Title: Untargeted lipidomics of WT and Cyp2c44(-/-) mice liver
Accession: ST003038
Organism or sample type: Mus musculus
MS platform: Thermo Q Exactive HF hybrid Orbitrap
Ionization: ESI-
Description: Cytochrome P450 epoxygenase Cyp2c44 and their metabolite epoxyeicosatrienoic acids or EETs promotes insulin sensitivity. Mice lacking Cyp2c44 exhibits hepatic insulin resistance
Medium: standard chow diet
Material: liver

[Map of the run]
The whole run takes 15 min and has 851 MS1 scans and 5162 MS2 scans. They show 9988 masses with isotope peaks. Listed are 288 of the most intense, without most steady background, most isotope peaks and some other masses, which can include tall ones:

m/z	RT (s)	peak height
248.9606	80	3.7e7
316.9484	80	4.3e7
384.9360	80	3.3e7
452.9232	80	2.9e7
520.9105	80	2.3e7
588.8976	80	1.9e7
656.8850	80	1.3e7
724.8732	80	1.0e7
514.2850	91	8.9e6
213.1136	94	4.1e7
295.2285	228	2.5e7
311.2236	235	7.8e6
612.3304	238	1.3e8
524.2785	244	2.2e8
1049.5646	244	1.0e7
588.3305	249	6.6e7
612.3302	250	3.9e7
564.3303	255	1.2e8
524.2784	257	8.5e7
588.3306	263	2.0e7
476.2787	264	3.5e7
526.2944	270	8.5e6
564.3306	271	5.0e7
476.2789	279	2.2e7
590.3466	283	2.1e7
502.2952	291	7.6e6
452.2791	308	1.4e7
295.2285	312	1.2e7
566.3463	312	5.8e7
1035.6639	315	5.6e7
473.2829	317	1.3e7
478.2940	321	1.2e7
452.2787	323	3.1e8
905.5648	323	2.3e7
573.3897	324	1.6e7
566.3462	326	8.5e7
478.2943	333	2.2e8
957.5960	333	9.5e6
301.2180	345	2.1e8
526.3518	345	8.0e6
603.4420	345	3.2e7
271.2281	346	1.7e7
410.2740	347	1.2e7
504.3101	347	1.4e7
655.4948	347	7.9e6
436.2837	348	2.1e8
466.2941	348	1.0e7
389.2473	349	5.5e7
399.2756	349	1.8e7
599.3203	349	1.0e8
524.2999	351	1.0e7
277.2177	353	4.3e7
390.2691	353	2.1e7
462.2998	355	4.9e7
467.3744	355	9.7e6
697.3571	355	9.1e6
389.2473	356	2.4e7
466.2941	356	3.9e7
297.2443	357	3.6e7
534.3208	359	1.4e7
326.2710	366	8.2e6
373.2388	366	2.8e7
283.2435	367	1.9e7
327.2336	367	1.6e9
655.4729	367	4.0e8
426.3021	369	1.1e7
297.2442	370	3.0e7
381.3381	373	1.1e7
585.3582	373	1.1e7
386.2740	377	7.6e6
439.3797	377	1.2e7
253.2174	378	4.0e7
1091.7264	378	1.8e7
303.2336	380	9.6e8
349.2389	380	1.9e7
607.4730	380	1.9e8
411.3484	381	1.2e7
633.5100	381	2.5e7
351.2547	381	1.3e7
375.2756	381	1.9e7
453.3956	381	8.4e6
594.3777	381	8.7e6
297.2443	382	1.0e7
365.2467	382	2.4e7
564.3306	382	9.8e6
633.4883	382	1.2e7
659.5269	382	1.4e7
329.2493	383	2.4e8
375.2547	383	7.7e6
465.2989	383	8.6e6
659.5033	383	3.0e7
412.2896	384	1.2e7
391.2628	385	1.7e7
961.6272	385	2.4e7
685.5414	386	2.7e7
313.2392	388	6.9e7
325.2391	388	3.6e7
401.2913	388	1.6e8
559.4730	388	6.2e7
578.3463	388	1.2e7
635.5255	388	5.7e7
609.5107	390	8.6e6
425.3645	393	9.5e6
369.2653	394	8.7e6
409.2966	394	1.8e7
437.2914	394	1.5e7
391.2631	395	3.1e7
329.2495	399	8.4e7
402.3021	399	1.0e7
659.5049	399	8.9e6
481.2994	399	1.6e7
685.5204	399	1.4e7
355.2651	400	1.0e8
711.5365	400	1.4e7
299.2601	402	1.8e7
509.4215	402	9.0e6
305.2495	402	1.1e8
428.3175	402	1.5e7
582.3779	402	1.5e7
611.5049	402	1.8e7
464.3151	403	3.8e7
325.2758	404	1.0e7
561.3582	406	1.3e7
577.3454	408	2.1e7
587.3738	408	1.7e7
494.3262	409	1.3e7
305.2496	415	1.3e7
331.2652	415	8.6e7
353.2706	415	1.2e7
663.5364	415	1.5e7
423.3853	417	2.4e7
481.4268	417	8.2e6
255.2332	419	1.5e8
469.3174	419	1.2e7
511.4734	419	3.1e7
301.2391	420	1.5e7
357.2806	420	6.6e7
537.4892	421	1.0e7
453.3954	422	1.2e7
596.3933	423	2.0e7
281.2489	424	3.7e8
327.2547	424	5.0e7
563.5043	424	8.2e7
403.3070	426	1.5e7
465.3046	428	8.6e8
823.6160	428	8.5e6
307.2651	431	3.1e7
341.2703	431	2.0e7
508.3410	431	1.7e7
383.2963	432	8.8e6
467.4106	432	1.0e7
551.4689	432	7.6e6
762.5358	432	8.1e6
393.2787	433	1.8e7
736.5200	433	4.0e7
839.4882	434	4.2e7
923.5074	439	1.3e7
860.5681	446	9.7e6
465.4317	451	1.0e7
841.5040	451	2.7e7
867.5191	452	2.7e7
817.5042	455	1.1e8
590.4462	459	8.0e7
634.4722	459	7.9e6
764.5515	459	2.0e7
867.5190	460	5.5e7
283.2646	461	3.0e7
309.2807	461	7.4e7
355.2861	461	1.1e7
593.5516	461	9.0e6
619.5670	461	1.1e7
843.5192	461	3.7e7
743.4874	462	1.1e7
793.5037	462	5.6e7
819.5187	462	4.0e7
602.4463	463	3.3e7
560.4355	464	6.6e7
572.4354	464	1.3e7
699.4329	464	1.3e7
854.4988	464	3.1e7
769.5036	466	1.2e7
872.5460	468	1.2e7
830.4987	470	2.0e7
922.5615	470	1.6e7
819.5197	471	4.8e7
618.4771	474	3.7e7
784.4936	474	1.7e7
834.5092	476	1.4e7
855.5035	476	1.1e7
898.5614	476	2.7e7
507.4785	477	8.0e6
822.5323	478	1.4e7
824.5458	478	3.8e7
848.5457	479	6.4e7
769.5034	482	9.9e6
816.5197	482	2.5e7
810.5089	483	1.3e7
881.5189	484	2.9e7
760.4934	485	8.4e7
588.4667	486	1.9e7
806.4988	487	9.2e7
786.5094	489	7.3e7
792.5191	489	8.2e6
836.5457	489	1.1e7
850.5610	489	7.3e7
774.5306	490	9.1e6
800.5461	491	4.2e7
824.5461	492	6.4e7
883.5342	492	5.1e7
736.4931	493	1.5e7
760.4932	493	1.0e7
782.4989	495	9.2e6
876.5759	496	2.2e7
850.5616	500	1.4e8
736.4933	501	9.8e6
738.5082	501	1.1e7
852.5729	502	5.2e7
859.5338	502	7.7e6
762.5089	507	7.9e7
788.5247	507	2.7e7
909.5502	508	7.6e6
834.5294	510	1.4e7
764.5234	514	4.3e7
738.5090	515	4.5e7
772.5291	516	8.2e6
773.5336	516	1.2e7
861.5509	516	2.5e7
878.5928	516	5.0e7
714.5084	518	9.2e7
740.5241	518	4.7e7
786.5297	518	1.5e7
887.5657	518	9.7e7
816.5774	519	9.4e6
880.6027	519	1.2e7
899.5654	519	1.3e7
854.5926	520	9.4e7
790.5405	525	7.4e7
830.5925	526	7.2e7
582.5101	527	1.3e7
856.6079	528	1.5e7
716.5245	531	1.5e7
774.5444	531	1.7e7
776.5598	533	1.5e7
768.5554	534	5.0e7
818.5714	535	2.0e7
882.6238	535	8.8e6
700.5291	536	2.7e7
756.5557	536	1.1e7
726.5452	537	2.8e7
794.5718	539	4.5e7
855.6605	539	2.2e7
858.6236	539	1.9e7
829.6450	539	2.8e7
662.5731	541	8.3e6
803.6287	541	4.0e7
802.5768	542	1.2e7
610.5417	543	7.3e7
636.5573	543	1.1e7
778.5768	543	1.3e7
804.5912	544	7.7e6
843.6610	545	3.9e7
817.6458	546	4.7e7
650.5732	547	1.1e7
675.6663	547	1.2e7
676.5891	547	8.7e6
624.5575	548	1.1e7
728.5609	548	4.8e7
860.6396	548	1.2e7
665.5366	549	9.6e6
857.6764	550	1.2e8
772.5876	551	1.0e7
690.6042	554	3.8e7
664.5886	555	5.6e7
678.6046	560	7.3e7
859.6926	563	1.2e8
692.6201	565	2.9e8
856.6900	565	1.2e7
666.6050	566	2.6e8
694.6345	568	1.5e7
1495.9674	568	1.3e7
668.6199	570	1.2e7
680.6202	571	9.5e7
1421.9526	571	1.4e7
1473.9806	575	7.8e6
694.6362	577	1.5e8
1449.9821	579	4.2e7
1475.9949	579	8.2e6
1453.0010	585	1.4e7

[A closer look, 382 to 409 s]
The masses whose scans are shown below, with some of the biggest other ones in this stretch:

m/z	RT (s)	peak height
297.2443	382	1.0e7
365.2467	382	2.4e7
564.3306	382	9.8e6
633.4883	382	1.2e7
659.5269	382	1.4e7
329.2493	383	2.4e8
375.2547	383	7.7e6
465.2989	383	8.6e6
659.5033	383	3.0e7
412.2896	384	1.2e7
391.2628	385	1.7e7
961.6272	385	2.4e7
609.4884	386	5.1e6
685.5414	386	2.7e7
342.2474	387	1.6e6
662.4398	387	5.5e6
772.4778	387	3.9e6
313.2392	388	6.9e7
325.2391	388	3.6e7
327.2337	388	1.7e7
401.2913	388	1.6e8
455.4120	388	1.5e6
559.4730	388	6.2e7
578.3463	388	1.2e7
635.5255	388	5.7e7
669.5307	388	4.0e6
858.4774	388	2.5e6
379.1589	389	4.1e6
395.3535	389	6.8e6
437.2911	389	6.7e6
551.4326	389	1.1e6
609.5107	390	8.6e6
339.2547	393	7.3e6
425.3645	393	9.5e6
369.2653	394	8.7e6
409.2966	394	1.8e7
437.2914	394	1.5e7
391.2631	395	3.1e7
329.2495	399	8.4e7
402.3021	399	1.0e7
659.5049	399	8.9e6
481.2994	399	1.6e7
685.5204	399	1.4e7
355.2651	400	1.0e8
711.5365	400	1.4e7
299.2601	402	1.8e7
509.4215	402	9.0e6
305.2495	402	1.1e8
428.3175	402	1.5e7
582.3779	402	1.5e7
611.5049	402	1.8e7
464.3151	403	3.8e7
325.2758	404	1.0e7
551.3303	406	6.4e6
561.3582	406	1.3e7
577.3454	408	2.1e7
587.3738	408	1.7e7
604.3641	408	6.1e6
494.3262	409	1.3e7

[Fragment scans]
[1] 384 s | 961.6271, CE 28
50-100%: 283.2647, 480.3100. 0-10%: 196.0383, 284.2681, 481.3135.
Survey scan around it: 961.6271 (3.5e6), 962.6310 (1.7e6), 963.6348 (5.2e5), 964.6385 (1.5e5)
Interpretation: The ion is C46H95N2O14P2-. Confidence 0.91.
Peaks: 196.0383: C5H11NO5P-; 283.2647: C18H35O2-; 480.3100: C23H47NO7P-

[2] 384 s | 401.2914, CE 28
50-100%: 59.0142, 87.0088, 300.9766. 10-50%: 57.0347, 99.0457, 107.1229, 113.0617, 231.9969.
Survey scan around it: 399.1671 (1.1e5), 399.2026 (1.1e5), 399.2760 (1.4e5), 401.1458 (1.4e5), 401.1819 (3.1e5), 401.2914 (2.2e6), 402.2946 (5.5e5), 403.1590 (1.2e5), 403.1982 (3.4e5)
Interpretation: The ion is C22H41O6-. Confidence 0.95.
Peaks: 57.0347: C3H5O-; 59.0142: C2H3O2-; 87.0088: C3H3O3-; 99.0457: C5H7O2-; 113.0617: C6H9O2-

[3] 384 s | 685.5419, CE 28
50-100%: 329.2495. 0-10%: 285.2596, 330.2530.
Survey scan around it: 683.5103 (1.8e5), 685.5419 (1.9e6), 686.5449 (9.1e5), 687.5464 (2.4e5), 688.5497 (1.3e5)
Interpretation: Tentative composition C43H73O6-. A better scan would help confirm this. Confidence 0.81.
Peaks: 285.2596: C21H33-; 329.2495: C22H33O2-

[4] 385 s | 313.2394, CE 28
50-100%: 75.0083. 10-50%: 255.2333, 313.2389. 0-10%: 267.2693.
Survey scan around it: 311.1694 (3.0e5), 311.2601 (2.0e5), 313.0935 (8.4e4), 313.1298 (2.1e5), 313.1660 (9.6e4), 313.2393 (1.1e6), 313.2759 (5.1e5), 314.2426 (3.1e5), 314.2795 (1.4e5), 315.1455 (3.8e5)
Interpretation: The ion is C18H33O4-. Confidence 0.93.
Peaks: 75.0083: C2H3O3-; 255.2333: C16H31O2- (C2H2O2 lost); 313.2389: C18H33O4- (precursor)

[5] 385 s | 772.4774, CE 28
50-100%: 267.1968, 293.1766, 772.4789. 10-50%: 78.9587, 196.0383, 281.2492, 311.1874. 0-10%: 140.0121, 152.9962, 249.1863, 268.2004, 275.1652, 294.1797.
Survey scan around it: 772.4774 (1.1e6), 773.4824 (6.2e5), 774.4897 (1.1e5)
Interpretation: Tentative composition C40H71NO11P-.
Peaks: 78.9587: O3P-; 140.0121: C2H7NO4P-; 152.9962: C3H6O5P-; 196.0383: C5H11NO5P-; 249.1863: C16H25O2-; 267.1968: C16H27O3-; 275.1652: C17H23O3-; 281.2492: C18H33O2-; 293.1766: C17H25O4-; 311.1874: C17H27O5-; 772.4789: C40H71NO11P- (precursor)

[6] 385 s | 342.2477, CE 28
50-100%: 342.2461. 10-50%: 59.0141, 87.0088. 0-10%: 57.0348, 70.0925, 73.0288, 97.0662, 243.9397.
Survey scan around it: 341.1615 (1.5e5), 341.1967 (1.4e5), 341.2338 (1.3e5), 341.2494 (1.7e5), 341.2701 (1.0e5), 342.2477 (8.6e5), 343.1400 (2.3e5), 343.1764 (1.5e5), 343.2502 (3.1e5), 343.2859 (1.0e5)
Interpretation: By mass alone: 97.0662 C6H9O-, 87.0088 C3H3O3-, 59.0141 C2H3O2-, 57.0348 C3H5O-.

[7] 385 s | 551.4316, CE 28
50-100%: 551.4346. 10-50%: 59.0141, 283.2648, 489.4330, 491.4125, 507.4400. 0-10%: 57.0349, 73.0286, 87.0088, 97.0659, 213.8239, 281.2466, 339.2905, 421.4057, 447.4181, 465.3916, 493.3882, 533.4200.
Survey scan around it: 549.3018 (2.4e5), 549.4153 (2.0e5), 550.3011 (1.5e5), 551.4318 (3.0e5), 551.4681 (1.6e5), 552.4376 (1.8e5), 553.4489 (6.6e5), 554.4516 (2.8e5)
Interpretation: The ion is C33H59O6-. Confidence 0.97.
Peaks: 57.0349: C3H5O-; 59.0141: C2H3O2-; 73.0286: C3H5O2-; 87.0088: C3H3O3-; 97.0659: C6H9O-; 283.2648: C18H35O2-; 339.2905: C21H39O3-; 421.4057: C28H53O2- (C5H6O4 lost); 489.4330: C32H57O3- (CH2O3 lost); 491.4125: C31H55O4- (C2H4O2 lost); 533.4200: C33H57O5- (H2O lost); 551.4346: C33H59O6- (precursor)

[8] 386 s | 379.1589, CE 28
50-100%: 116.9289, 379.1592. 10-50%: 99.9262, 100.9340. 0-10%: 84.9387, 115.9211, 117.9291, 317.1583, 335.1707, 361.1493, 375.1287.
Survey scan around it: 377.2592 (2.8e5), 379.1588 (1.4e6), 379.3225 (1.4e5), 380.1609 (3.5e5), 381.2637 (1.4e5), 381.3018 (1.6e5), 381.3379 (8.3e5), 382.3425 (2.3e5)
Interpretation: Likely metal adduct ion. Confidence 0.55.

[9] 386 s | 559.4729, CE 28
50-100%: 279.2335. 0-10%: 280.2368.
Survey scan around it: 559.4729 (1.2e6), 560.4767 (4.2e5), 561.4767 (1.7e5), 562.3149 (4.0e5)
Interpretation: Tentative composition C36H63O4-. Confidence 0.81.
Peaks: 279.2335: C18H31O2-

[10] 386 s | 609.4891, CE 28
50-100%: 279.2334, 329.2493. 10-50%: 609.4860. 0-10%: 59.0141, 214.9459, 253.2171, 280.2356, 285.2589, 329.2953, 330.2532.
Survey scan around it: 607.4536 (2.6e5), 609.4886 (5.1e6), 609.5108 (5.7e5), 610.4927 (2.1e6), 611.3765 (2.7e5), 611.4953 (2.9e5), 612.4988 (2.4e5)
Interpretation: The ion is C40H65O4-. Confidence 0.97.
Peaks: 253.2171: C16H29O2-; 279.2334: C18H31O2-; 285.2589: C21H33-; 329.2493: C22H33O2-; 609.4860: C40H65O4- (precursor)

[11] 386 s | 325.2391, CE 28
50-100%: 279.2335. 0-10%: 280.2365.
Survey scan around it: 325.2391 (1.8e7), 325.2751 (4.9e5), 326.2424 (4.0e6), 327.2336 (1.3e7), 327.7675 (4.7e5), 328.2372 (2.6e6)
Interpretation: The ion is C19H33O4-. Confidence 0.98.
Peaks: 279.2335: C18H31O2- (CH2O2 lost)

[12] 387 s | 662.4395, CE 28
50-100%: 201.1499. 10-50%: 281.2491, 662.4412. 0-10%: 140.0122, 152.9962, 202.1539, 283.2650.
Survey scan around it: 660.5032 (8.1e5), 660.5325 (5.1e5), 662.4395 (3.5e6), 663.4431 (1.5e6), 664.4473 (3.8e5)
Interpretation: A weak lead: PE 29:1;O, C34H66NO9P, [M-H]-. Confidence 0.59.
Peaks: 152.9962: C3H6O5P-; 201.1499: C11H21O3-; 281.2491: C18H33O2-; 662.4412: C34H65NO9P- (precursor)

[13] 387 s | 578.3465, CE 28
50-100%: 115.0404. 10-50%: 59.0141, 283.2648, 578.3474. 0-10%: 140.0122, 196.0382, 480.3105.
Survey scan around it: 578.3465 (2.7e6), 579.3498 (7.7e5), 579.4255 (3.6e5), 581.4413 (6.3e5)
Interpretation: The ion is C28H53NO9P-. Confidence 1.00.
Peaks: 59.0141: C2H3O2-; 115.0404: C5H7O3-; 140.0122: C2H7NO4P-; 196.0382: C5H11NO5P-; 283.2648: C18H35O2-; 480.3105: C23H47NO7P- (C5H6O2 lost); 578.3474: C28H53NO9P- (precursor)

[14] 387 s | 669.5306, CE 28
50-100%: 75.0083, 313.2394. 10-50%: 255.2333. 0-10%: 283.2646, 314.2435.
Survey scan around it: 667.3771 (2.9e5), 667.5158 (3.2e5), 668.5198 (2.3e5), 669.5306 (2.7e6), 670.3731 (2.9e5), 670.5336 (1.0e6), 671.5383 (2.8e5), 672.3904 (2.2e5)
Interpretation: Ranked ion formulas (unconfirmed): C39H73O8-, score 0.79. The first would be C39H74O8 as [M-H]-. If C39H73O8-: assigned product ions: 313.2394 C18H33O4-, 283.2646 C18H35O2-, 255.2333 C16H31O2-, 75.0083 C2H3O3-.

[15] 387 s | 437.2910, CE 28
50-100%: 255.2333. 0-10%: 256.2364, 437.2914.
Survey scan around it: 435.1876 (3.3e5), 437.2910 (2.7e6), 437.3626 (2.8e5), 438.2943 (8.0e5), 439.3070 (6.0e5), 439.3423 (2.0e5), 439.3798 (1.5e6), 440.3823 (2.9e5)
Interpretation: Tentative composition C25H41O6-. Confidence 0.89.
Peaks: 255.2333: C16H31O2- (C9H10O4 lost); 437.2914: C25H41O6- (precursor)

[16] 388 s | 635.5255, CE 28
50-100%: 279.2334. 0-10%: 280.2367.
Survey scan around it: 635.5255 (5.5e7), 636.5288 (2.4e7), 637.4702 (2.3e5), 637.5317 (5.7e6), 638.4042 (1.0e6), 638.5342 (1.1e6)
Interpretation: Tentative composition C39H71O6-. Confidence 0.54.
Peaks: 279.2334: C18H31O2-

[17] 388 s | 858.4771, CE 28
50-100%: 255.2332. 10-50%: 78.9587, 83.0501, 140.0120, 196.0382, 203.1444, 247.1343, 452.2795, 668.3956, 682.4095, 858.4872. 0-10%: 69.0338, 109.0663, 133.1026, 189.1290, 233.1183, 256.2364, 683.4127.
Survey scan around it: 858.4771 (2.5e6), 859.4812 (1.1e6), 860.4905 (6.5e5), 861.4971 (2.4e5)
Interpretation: By mass alone: 133.1026 C10H13-, 109.0663 C7H9O-.

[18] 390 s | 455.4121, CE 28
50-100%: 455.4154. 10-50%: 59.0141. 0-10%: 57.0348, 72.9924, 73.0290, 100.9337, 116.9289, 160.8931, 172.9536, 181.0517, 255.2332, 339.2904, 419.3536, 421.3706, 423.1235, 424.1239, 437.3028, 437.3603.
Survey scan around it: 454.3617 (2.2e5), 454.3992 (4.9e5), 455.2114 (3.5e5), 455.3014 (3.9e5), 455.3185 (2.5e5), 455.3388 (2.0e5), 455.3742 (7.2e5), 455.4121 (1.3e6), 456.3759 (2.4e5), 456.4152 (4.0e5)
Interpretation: By mass alone: 73.0290 C3H5O2-, 59.0141 C2H3O2-, 57.0348 C3H5O-. The spectrum may be mixed.

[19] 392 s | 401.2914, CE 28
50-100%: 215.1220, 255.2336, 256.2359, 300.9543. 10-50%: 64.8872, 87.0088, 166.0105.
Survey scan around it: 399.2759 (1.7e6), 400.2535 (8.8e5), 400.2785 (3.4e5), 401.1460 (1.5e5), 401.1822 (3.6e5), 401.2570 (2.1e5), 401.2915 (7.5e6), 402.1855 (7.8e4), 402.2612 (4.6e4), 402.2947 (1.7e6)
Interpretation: The ion is C22H41O6-. Some main peaks are unassigned, so the spectrum may be mixed.

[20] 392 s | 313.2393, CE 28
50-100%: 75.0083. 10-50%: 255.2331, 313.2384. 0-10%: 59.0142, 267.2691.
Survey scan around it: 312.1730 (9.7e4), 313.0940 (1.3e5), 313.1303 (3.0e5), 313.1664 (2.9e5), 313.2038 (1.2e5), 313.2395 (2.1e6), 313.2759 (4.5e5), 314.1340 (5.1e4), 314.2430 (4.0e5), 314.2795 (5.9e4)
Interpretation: The ion is C18H33O4-. Confidence 0.93.
Peaks: 59.0142: C2H3O2-; 75.0083: C2H3O3-; 255.2331: C16H31O2- (C2H2O2 lost); 313.2384: C18H33O4- (precursor)

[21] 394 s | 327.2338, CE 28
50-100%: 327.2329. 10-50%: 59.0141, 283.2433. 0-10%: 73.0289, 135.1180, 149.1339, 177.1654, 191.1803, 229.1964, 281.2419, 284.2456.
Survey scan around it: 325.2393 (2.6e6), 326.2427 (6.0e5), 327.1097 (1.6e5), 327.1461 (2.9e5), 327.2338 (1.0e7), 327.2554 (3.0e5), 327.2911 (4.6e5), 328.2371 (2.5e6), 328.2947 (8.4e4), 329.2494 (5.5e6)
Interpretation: [M-H]- of FA 22:6, C22H32O2. Confidence 0.93.
Peaks: 59.0141: C2H3O2-; 177.1654: C13H21- (C9H10O2 lost); 191.1803: C14H23- (C8H8O2 lost); 229.1964: C17H25- (C5H6O2 lost); 283.2433: C21H31- (CO2 lost); 327.2329: C22H31O2- (precursor)

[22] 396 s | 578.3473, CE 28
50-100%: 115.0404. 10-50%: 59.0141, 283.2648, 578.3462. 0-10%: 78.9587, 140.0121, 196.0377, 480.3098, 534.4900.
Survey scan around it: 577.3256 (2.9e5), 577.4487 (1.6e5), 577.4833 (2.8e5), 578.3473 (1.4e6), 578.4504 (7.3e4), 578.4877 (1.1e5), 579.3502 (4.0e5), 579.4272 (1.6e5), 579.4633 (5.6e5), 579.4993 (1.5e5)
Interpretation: The ion is C28H53NO9P-. Confidence 1.00.
Peaks: 59.0141: C2H3O2-; 78.9587: O3P-; 115.0404: C5H7O3-; 140.0121: C2H7NO4P-; 196.0377: C5H11NO5P-; 283.2648: C18H35O2-; 480.3098: C23H47NO7P- (C5H6O2 lost); 578.3462: C28H53NO9P- (precursor)

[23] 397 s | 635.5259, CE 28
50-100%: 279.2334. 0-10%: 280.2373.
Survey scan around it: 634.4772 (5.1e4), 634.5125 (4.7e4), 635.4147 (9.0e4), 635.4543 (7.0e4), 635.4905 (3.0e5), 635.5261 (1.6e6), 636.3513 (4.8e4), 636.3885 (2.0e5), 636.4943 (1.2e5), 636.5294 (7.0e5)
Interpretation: Level 4: C39H71O6-.
Peaks: 279.2334: C18H31O2-

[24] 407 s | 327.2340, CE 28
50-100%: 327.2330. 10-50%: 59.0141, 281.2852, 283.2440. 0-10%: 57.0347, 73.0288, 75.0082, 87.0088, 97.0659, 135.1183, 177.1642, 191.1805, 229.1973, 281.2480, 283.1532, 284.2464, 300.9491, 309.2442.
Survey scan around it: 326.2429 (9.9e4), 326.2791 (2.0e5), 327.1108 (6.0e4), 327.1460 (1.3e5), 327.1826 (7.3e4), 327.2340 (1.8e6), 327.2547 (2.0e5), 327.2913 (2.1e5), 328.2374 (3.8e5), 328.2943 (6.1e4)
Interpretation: The ion is C22H31O2-. Confidence 0.99. Likely class: Fatty Acyls. Possibly formed in the source.
Peaks: 57.0347: C3H5O-; 59.0141: C2H3O2-; 73.0288: C3H5O2-; 135.1183: C10H15- (C12H16O2 lost); 177.1642: C13H21- (C9H10O2 lost); 191.1805: C14H23- (C8H8O2 lost); 229.1973: C17H25- (C5H6O2 lost); 283.2440: C21H31- (CO2 lost); 327.2330: C22H31O2- (precursor)

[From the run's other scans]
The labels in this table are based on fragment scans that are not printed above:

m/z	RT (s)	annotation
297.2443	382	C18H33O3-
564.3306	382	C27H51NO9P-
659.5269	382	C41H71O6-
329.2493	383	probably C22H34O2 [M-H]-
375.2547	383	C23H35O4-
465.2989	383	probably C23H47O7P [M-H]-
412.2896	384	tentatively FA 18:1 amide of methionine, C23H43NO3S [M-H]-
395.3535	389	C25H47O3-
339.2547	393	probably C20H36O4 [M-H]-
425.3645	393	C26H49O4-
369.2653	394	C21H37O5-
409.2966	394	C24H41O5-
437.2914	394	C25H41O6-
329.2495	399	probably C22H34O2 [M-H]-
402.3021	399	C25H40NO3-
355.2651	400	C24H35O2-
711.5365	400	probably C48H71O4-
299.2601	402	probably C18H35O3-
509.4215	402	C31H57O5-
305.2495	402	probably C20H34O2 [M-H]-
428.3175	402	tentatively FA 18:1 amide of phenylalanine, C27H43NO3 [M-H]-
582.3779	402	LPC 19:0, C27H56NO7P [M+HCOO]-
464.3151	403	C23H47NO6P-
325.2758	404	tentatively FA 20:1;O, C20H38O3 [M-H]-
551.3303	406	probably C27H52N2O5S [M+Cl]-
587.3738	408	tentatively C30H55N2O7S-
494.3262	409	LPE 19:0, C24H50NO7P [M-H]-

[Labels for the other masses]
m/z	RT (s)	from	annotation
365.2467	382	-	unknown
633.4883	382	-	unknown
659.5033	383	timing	probably [2M-H]- of the molecule that gives 329.2493 (C22H34O2)
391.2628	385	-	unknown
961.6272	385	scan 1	C46H95N2O14P2-
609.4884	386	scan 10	C40H65O4-
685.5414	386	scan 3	tentatively C43H73O6-
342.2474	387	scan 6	unknown
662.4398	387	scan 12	tentatively PE 29:1;O, C34H66NO9P [M-H]-
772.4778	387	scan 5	tentatively C40H71NO11P-
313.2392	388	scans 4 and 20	C18H33O4-
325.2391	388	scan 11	C19H33O4-
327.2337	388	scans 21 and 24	FA 22:6, C22H32O2 [M-H]-
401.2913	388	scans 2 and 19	C22H41O6-
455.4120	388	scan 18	unknown
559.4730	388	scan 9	tentatively C36H63O4-
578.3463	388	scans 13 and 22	C28H53NO9P-
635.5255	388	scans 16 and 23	tentatively C39H71O6-
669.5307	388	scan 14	unknown
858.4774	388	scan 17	unknown
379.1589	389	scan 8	probably a metal adduct ion
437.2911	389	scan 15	tentatively C25H41O6-
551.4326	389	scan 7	C33H59O6-
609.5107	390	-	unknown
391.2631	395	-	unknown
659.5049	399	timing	probably [2M-H]- of the molecule that gives 329.2495 (C22H34O2)
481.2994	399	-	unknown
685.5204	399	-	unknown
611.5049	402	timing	probably [2M-H]- of the molecule that gives 305.2495 (C20H34O2)
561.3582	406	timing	probably [M+HCOO]- of the molecule that gives 551.3303 (C27H52N2O5S)
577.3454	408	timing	probably [M+Cl]- of the molecule that gives 587.3738 (tentatively C29H54N2O5S)
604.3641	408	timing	probably [M+NO3]- of the molecule that gives 587.3738 (tentatively C29H54N2O5S)

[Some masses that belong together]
- At 383 s, 2 masses probably come from one molecule, C22H34O2: 329.2493 [M-H]- and 659.5033 [2M-H]-.
- At 399 s, 2 masses probably come from one molecule, C22H34O2: 329.2495 [M-H]- and 659.5049 [2M-H]-.
- At 402 s, 2 masses probably come from one molecule, C20H34O2: 305.2495 [M-H]- and 611.5049 [2M-H]-.
- At 406 s, 2 masses probably come from one molecule, C27H52N2O5S: 551.3303 [M+Cl]- and 561.3582 [M+HCOO]-.
- At 408 s, 3 masses probably come from one molecule, C29H54N2O5S: 587.3738 [M+HCOO]-, 577.3454 [M+Cl]- and 604.3641 [M+NO3]-.